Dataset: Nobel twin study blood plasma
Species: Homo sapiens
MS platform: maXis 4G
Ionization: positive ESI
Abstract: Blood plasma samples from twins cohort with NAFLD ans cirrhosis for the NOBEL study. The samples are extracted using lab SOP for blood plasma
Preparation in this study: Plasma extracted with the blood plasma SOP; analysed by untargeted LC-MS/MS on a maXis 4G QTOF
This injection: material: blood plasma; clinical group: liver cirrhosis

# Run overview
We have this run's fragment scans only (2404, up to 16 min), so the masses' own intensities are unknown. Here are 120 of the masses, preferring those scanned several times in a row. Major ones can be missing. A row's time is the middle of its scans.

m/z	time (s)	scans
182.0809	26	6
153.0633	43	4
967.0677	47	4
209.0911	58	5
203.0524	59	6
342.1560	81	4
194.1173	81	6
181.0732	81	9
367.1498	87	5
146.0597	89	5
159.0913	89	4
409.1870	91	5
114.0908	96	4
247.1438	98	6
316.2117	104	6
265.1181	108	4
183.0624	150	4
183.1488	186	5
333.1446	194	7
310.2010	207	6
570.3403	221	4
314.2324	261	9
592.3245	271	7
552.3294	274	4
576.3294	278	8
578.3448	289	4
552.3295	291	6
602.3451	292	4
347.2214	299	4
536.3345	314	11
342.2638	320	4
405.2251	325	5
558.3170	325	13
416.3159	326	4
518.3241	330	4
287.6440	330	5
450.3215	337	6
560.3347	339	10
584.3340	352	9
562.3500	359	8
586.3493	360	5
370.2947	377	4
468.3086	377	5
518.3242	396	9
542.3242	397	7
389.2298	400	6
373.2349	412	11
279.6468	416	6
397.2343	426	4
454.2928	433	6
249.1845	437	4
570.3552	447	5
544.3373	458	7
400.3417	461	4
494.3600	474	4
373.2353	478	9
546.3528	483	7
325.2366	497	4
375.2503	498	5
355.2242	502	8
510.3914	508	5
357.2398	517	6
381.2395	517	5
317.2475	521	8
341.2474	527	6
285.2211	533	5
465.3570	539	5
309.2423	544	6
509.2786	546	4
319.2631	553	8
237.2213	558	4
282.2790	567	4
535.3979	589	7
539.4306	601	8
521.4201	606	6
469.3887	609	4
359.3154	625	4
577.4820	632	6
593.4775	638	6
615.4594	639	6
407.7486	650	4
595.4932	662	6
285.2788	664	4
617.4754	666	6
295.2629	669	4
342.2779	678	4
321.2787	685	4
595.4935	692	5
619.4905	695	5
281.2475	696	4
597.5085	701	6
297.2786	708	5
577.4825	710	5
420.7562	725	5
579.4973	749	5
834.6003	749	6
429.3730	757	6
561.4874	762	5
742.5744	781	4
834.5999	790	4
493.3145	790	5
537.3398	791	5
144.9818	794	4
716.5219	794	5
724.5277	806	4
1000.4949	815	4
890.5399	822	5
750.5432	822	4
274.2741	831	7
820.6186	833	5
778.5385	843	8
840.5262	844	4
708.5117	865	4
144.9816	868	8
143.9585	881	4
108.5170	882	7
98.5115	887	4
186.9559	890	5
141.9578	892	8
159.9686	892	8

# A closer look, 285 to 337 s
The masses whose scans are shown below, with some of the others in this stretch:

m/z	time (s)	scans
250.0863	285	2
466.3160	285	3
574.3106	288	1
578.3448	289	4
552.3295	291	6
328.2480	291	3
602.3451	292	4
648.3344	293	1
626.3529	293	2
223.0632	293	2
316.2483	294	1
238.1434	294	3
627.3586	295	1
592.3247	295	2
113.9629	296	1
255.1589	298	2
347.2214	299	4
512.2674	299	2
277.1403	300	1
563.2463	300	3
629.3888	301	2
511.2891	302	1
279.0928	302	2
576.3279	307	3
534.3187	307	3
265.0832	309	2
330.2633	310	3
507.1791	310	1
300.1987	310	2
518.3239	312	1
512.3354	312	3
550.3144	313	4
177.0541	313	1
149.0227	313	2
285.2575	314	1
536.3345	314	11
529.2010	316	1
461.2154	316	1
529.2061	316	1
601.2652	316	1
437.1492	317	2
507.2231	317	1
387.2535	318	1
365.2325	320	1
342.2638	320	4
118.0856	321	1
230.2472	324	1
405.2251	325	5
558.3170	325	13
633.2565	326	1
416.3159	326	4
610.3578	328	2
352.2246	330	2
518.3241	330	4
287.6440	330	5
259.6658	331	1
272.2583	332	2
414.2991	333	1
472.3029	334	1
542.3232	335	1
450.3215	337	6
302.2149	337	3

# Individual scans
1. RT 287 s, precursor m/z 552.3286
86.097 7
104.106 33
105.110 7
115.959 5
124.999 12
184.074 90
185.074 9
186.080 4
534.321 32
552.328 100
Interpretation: Ion formula C26H51NO9P+; adduct and structure open. This scan alone may not settle the call. Confidence 0.96.
Peak assignments: 104.106 C5H14NO+; 124.999 C2H6O4P+; 184.074 C5H15NO4P+; 552.328 C26H51NO9P+ precursor

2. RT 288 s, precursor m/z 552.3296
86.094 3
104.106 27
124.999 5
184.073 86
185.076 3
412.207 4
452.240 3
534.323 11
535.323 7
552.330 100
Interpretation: A weak lead: LPC 18:2;O2, C26H50NO9P, [M+H]+. Confidence 0.87.
Peak assignments: 104.106 C5H14NO+; 124.999 C2H6O4P+; 184.073 C5H15NO4P+; 412.207 C17H35NO8P+; 552.330 C26H51NO9P+ precursor

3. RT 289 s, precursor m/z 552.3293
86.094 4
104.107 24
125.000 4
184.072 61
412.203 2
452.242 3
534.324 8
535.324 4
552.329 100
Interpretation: A weak lead: LPC 18:2;O2, C26H50NO9P, [M+H]+. This scan alone may not settle the call. Confidence 0.70.
Peak assignments: 104.107 C5H14NO+; 125.000 C2H6O4P+; 184.072 C5H15NO4P+; 552.329 C26H51NO9P+ precursor

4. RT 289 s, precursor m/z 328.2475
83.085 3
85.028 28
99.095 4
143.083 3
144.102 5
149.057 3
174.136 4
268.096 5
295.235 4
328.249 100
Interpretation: Small ions: 85.028 C4H5O2+, 83.085 C6H11+.

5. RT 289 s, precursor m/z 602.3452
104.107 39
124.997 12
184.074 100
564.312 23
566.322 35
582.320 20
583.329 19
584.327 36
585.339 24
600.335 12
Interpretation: A weak lead: PC 22:4;O, C30H52NO9P, [M+H]+. Confidence 0.64.
Peak assignments: 104.107 C5H14NO+; 566.322 C30H49NO7P+ (loss of 2 H2O); 585.339 C30H52NO8P+•

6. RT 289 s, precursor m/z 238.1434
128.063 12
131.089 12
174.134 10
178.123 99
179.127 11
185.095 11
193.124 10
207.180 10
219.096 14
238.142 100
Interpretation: Ion formula C13H20NO3+; adduct and structure open. This scan alone may not settle the call.

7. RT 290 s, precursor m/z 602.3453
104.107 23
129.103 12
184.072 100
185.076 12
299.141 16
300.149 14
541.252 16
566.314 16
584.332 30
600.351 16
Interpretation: Likely the lipid PC 22:4;O (C30H52NO9P, [M+H]+). Confidence 0.74.
Peak assignments: 104.107 C5H14NO+; 184.072 C5H15NO4P+; 299.141 C22H19O+; 584.332 C30H51NO8P+ (loss of H2O)

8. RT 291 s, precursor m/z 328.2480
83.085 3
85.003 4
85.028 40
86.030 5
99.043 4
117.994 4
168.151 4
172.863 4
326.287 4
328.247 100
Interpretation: Best ion formula, uncertain: C18H34NO4+. Confidence 0.86.
Peak assignments: 83.085 C6H11+; 85.028 C4H5O2+; 328.247 C18H34NO4+ precursor

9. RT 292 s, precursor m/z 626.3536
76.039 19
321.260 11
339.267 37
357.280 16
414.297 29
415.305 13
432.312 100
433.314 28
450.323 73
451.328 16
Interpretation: Best ion formula, uncertain: C32H52NO11+. This scan alone may not settle the call.

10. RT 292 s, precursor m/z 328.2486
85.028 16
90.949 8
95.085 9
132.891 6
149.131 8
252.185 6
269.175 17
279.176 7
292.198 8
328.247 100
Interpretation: Ion formula C18H34NO4+; adduct and structure open. This scan alone may not settle the call.

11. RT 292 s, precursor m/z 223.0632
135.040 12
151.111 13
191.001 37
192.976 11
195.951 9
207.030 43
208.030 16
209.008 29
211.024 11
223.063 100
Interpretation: Reads as siloxane background ion. This scan alone may not settle the call. Confidence 0.93.

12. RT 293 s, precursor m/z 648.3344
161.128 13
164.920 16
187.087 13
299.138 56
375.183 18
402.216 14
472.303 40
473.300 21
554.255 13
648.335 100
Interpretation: Likely formula C32H51NO11 ([M+Na]+, ion C32H51NNaO11+). This scan alone may not settle the call. Confidence 0.73.

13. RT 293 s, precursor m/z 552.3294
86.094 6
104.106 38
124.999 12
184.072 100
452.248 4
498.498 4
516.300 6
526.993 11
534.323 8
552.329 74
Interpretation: Ion formula C26H51NO9P+; adduct and structure open. This scan alone may not settle the call. Confidence 0.92.
Peak assignments: 104.106 C5H14NO+; 124.999 C2H6O4P+; 184.072 C5H15NO4P+; 552.329 C26H51NO9P+ precursor

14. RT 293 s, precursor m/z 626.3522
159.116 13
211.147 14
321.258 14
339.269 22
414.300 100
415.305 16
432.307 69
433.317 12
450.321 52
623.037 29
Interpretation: Comes out with scan 12, and together they fit one molecule, C32H51NO11, as [M+Na]+ there and [M+H]+ here. So this ion is probably C32H52NO11+.
Peak assignments: 159.116 C12H15+; 211.147 C16H19+; 414.300 C26H40NO3+; 433.317 C26H43NO4+•; 450.321 C26H44NO5+

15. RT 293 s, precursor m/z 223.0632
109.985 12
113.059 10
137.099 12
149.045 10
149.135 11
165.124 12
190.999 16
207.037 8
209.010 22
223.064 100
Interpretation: Reads as siloxane background ion. This scan alone may not settle the call. Confidence 0.93.

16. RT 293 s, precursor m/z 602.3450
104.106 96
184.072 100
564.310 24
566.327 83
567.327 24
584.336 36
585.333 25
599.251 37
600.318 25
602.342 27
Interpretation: Best ion formula, uncertain: C30H53NO9P+.

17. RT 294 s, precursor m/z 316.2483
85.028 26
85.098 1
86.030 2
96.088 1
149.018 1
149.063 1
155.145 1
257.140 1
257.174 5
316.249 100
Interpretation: Ion formula C17H34NO4+; adduct and structure open. Confidence 0.98. Likely class: Fatty Acyls. This scan alone may not settle the call.
Peak assignments: 85.028 C4H5O2+; 257.174 C14H25O4+ (loss of C3H9N); 316.249 C17H34NO4+ precursor

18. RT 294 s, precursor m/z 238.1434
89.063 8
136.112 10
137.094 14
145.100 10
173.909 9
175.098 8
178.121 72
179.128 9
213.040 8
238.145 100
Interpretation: Mass differences fit C2H4O2 to 178.121. Small ions: 145.100 C11H13+, 136.112 C9H14N+. Tentative formulas, best first: C13H20NO3+ 0.12.

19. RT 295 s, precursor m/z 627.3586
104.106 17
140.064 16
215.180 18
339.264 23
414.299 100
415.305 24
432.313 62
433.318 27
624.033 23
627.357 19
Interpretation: Best ion formula, uncertain: C32H52NO11+. What was isolated is the M+1 isotope of that ion.

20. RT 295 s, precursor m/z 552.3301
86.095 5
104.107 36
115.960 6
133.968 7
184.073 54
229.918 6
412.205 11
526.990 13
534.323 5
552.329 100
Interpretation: Best ion formula, uncertain: C26H51NO9P+. Confidence 0.53.
Peak assignments: 86.095 C5H12N+; 104.107 C5H14NO+; 184.073 C5H15NO4P+; 552.329 C26H51NO9P+ precursor

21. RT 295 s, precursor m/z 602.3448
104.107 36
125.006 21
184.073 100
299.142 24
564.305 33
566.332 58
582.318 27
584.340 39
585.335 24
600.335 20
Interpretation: Best ion formula, uncertain: C30H53NO9P+.

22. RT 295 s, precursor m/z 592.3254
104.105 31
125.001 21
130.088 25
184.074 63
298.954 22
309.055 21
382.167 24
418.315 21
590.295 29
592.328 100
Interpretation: No annotation.

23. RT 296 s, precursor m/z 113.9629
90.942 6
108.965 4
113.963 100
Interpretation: Reads as inorganic or metal-containing ion. This scan alone may not settle the call. Confidence 0.78.

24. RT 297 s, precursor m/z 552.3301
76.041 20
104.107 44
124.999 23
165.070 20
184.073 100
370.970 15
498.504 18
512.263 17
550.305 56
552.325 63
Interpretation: Ion formula C26H51NO9P+; adduct and structure open. This scan alone may not settle the call.

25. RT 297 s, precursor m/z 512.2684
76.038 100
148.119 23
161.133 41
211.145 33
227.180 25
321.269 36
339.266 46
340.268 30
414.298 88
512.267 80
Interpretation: Best ion formula, uncertain: C26H42NO7S+. This scan alone may not settle the call.

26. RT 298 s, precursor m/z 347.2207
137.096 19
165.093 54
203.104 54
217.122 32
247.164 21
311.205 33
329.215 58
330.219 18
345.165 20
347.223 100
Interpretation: Small ions: 137.096 C9H13O+.

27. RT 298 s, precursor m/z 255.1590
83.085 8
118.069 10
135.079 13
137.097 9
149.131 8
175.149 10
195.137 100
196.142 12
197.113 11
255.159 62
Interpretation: Best ion formula, uncertain: C14H23O4+. Confidence 0.80.
Peak assignments: 83.085 C6H11+; 135.079 C9H11O+; 149.131 C11H17+; 195.137 C12H19O2+ (loss of C2H4O2); 255.159 C14H23O4+ precursor

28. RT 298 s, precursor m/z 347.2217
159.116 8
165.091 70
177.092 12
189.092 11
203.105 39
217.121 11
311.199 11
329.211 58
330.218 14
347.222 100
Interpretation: Likely formula C21H30O4 ([M+H]+, ion C21H31O4+). Confidence 0.89.
Ranked candidates for C21H30O4 [M+H]+: Cc1c(C)c2c(c(C)c1O)C=CC(C)(CCCC(C)CCC(=O)O)O2 (in silico) 0.13; none of these 0.87
Peak assignments: 159.116 C12H15+; 165.091 C10H13O2+; 203.105 C13H15O2+; 217.121 C14H17O2+; 311.199 C21H27O2+ (loss of 2 H2O); 329.211 C21H29O3+ (loss of H2O); 330.218 C21H30O3+•; 347.222 C21H31O4+ precursor

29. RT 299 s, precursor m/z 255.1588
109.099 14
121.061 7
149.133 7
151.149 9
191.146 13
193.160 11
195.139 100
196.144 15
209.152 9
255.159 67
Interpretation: Likely formula C14H22O4 ([M+H]+, ion C14H23O4+).

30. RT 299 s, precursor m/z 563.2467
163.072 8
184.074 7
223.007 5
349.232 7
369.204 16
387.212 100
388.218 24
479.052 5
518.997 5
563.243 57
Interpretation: Best ion formula, uncertain: C27H40NaO11+. Confidence 0.53.
Peak assignments: 163.072 C8H12NaO2+; 223.007 C6H7O9+; 369.204 C23H29O4+; 387.212 C21H32NaO5+; 563.243 C27H40NaO11+ precursor

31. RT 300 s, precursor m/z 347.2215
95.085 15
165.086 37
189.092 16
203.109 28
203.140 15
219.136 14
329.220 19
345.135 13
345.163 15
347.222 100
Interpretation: Ion formula C21H31O4+; adduct and structure open.

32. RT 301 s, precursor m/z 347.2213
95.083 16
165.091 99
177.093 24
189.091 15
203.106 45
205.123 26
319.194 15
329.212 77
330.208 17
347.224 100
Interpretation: Small ions: 165.091 C10H13O2+.

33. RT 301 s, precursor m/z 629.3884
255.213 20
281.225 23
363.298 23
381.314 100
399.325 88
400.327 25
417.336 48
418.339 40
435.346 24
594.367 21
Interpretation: Best ion formula, uncertain: C33H57O11+. This scan alone may not settle the call.

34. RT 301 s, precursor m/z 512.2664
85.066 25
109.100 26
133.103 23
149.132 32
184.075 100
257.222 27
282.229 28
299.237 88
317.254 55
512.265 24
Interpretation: Small ions: 149.132 C11H17+.

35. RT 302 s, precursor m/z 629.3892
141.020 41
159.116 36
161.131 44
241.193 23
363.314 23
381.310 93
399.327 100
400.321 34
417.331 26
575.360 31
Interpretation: Best ion formula, uncertain: C33H57O11+. This scan alone may not settle the call.

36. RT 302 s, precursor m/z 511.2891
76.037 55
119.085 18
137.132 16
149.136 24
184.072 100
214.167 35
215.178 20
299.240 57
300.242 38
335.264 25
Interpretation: Small ions: 137.132 C10H17+, 119.085 C9H11+.

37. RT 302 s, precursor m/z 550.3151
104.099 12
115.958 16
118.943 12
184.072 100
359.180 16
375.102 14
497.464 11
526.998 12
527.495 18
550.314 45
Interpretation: Best ion formula, uncertain: C26H49NO9P+. This scan alone may not settle the call.

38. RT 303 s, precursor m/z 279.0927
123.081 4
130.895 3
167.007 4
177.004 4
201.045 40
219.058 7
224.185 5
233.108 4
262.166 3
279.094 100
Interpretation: Tentatively Triphenylphosphine oxide, O=P(c1ccccc1)(c1ccccc1)c1ccccc1 (C18H15OP, [M+H]+). Confidence 0.56. Likely class: Benzene and substituted derivatives.
Ranked candidates for C18H15OP [M+H]+: Triphenylphosphine oxide, O=P(c1ccccc1)(c1ccccc1)c1ccccc1 0.56; none of these 0.44
Peak assignments: 201.045 C12H10OP+ (loss of C6H6); 279.094 C18H16OP+ precursor

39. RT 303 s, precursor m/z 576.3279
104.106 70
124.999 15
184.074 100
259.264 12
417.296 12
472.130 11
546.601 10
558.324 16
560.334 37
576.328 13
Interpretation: Likely formula C28H50NO9P ([M+H]+, ion C28H51NO9P+).

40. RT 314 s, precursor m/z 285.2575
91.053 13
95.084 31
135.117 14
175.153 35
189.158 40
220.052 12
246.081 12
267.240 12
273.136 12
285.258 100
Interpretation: Best ion formula, uncertain: C21H33+. This scan alone may not settle the call. Some main peaks are unassigned, so the spectrum may be mixed.

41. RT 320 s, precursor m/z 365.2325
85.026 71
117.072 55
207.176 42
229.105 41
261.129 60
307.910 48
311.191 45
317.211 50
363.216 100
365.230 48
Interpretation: Best ion formula, uncertain: C21H33O5+. This scan alone may not settle the call. Some main peaks are unassigned, so the spectrum may be mixed.

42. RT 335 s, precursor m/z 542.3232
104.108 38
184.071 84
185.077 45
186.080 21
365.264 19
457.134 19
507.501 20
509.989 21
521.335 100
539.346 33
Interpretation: Ion formula C28H49NO7P+; adduct and structure open. This scan alone may not settle the call.

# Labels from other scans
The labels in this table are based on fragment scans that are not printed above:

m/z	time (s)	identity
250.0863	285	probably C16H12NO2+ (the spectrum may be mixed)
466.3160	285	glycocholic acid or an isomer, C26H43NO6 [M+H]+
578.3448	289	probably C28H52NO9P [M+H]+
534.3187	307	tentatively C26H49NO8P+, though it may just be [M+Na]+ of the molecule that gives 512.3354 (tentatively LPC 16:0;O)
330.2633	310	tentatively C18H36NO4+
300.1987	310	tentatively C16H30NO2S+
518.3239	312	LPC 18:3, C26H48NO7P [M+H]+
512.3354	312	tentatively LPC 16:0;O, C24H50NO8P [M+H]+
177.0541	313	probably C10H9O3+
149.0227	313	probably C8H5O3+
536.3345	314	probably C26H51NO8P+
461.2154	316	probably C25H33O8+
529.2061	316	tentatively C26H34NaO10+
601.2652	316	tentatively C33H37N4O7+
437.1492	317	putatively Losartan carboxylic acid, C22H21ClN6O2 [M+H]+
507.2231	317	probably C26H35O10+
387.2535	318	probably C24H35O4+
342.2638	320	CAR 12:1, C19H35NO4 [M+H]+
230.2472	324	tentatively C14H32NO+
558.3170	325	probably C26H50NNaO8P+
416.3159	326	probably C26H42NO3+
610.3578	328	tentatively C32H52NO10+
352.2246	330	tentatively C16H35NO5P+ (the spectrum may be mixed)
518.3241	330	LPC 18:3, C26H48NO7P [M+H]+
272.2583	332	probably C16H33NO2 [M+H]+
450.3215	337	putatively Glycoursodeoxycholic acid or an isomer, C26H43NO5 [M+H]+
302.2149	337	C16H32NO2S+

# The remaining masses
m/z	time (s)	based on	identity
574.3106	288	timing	probably [M+Na]+ of the molecule that gives 552.3295 (tentatively LPC 18:2;O2)
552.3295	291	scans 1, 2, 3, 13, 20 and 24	tentatively LPC 18:2;O2, C26H50NO9P [M+H]+
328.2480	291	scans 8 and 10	tentatively C18H34NO4+
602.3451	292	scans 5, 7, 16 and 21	likely PC 22:4;O, C30H52NO9P [M+H]+
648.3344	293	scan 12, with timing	probably [M+Na]+ of the molecule that gives 626.3529 (C32H51NO11)
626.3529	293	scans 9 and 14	probably C32H51NO11 [M+H]+
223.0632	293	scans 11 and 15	probably a siloxane background ion
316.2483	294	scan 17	probably C17H34NO4+
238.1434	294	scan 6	probably C13H20NO3+
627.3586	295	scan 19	perhaps an isotope peak of C32H52NO11+
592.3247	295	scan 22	unlabelled
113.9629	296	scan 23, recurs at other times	probably an inorganic or metal-containing ion (perhaps background, or a peak's tail)
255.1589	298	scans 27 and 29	probably C14H22O4 [M+H]+
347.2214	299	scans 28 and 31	probably C21H30O4 [M+H]+
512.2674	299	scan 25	tentatively C26H42NO7S+
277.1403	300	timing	probably [M+Na]+ of the molecule that gives 255.1589 (C14H22O4)
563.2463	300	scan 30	tentatively C27H40NaO11+
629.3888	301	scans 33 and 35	tentatively C33H57O11+
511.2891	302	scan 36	unlabelled
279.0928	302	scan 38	tentatively Triphenylphosphine oxide, C18H15OP [M+H]+, usually a lab contaminant
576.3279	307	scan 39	probably C28H50NO9P [M+H]+
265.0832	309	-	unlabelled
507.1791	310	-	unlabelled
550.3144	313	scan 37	tentatively C26H49NO9P+
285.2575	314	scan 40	tentatively C21H33+ (the spectrum may be mixed)
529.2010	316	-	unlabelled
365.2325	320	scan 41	tentatively C21H33O5+ (the spectrum may be mixed)
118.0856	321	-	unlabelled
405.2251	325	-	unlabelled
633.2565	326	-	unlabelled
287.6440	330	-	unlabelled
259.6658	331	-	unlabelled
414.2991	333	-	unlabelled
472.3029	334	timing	probably [M+Na]+ of the molecule that gives 450.3215 (putatively Glycoursodeoxycholic acid or an isomer)
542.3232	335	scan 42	probably C28H49NO7P+

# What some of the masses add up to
- At 291 s, 2 masses probably come from one molecule, tentatively LPC 18:2;O2 (C26H50NO9P): 552.3295 [M+H]+ and 574.3106 [M+Na]+.
- At 293 s, 2 masses probably come from one molecule, C32H51NO11: 626.3529 [M+H]+ and 648.3344 [M+Na]+.
- At 298 s, 2 masses probably come from one molecule, C14H22O4: 255.1589 [M+H]+ and 277.1403 [M+Na]+.
- At 337 s, 2 masses probably come from one molecule, putatively Glycoursodeoxycholic acid or an isomer (C26H43NO5): 450.3215 [M+H]+ and 472.3029 [M+Na]+.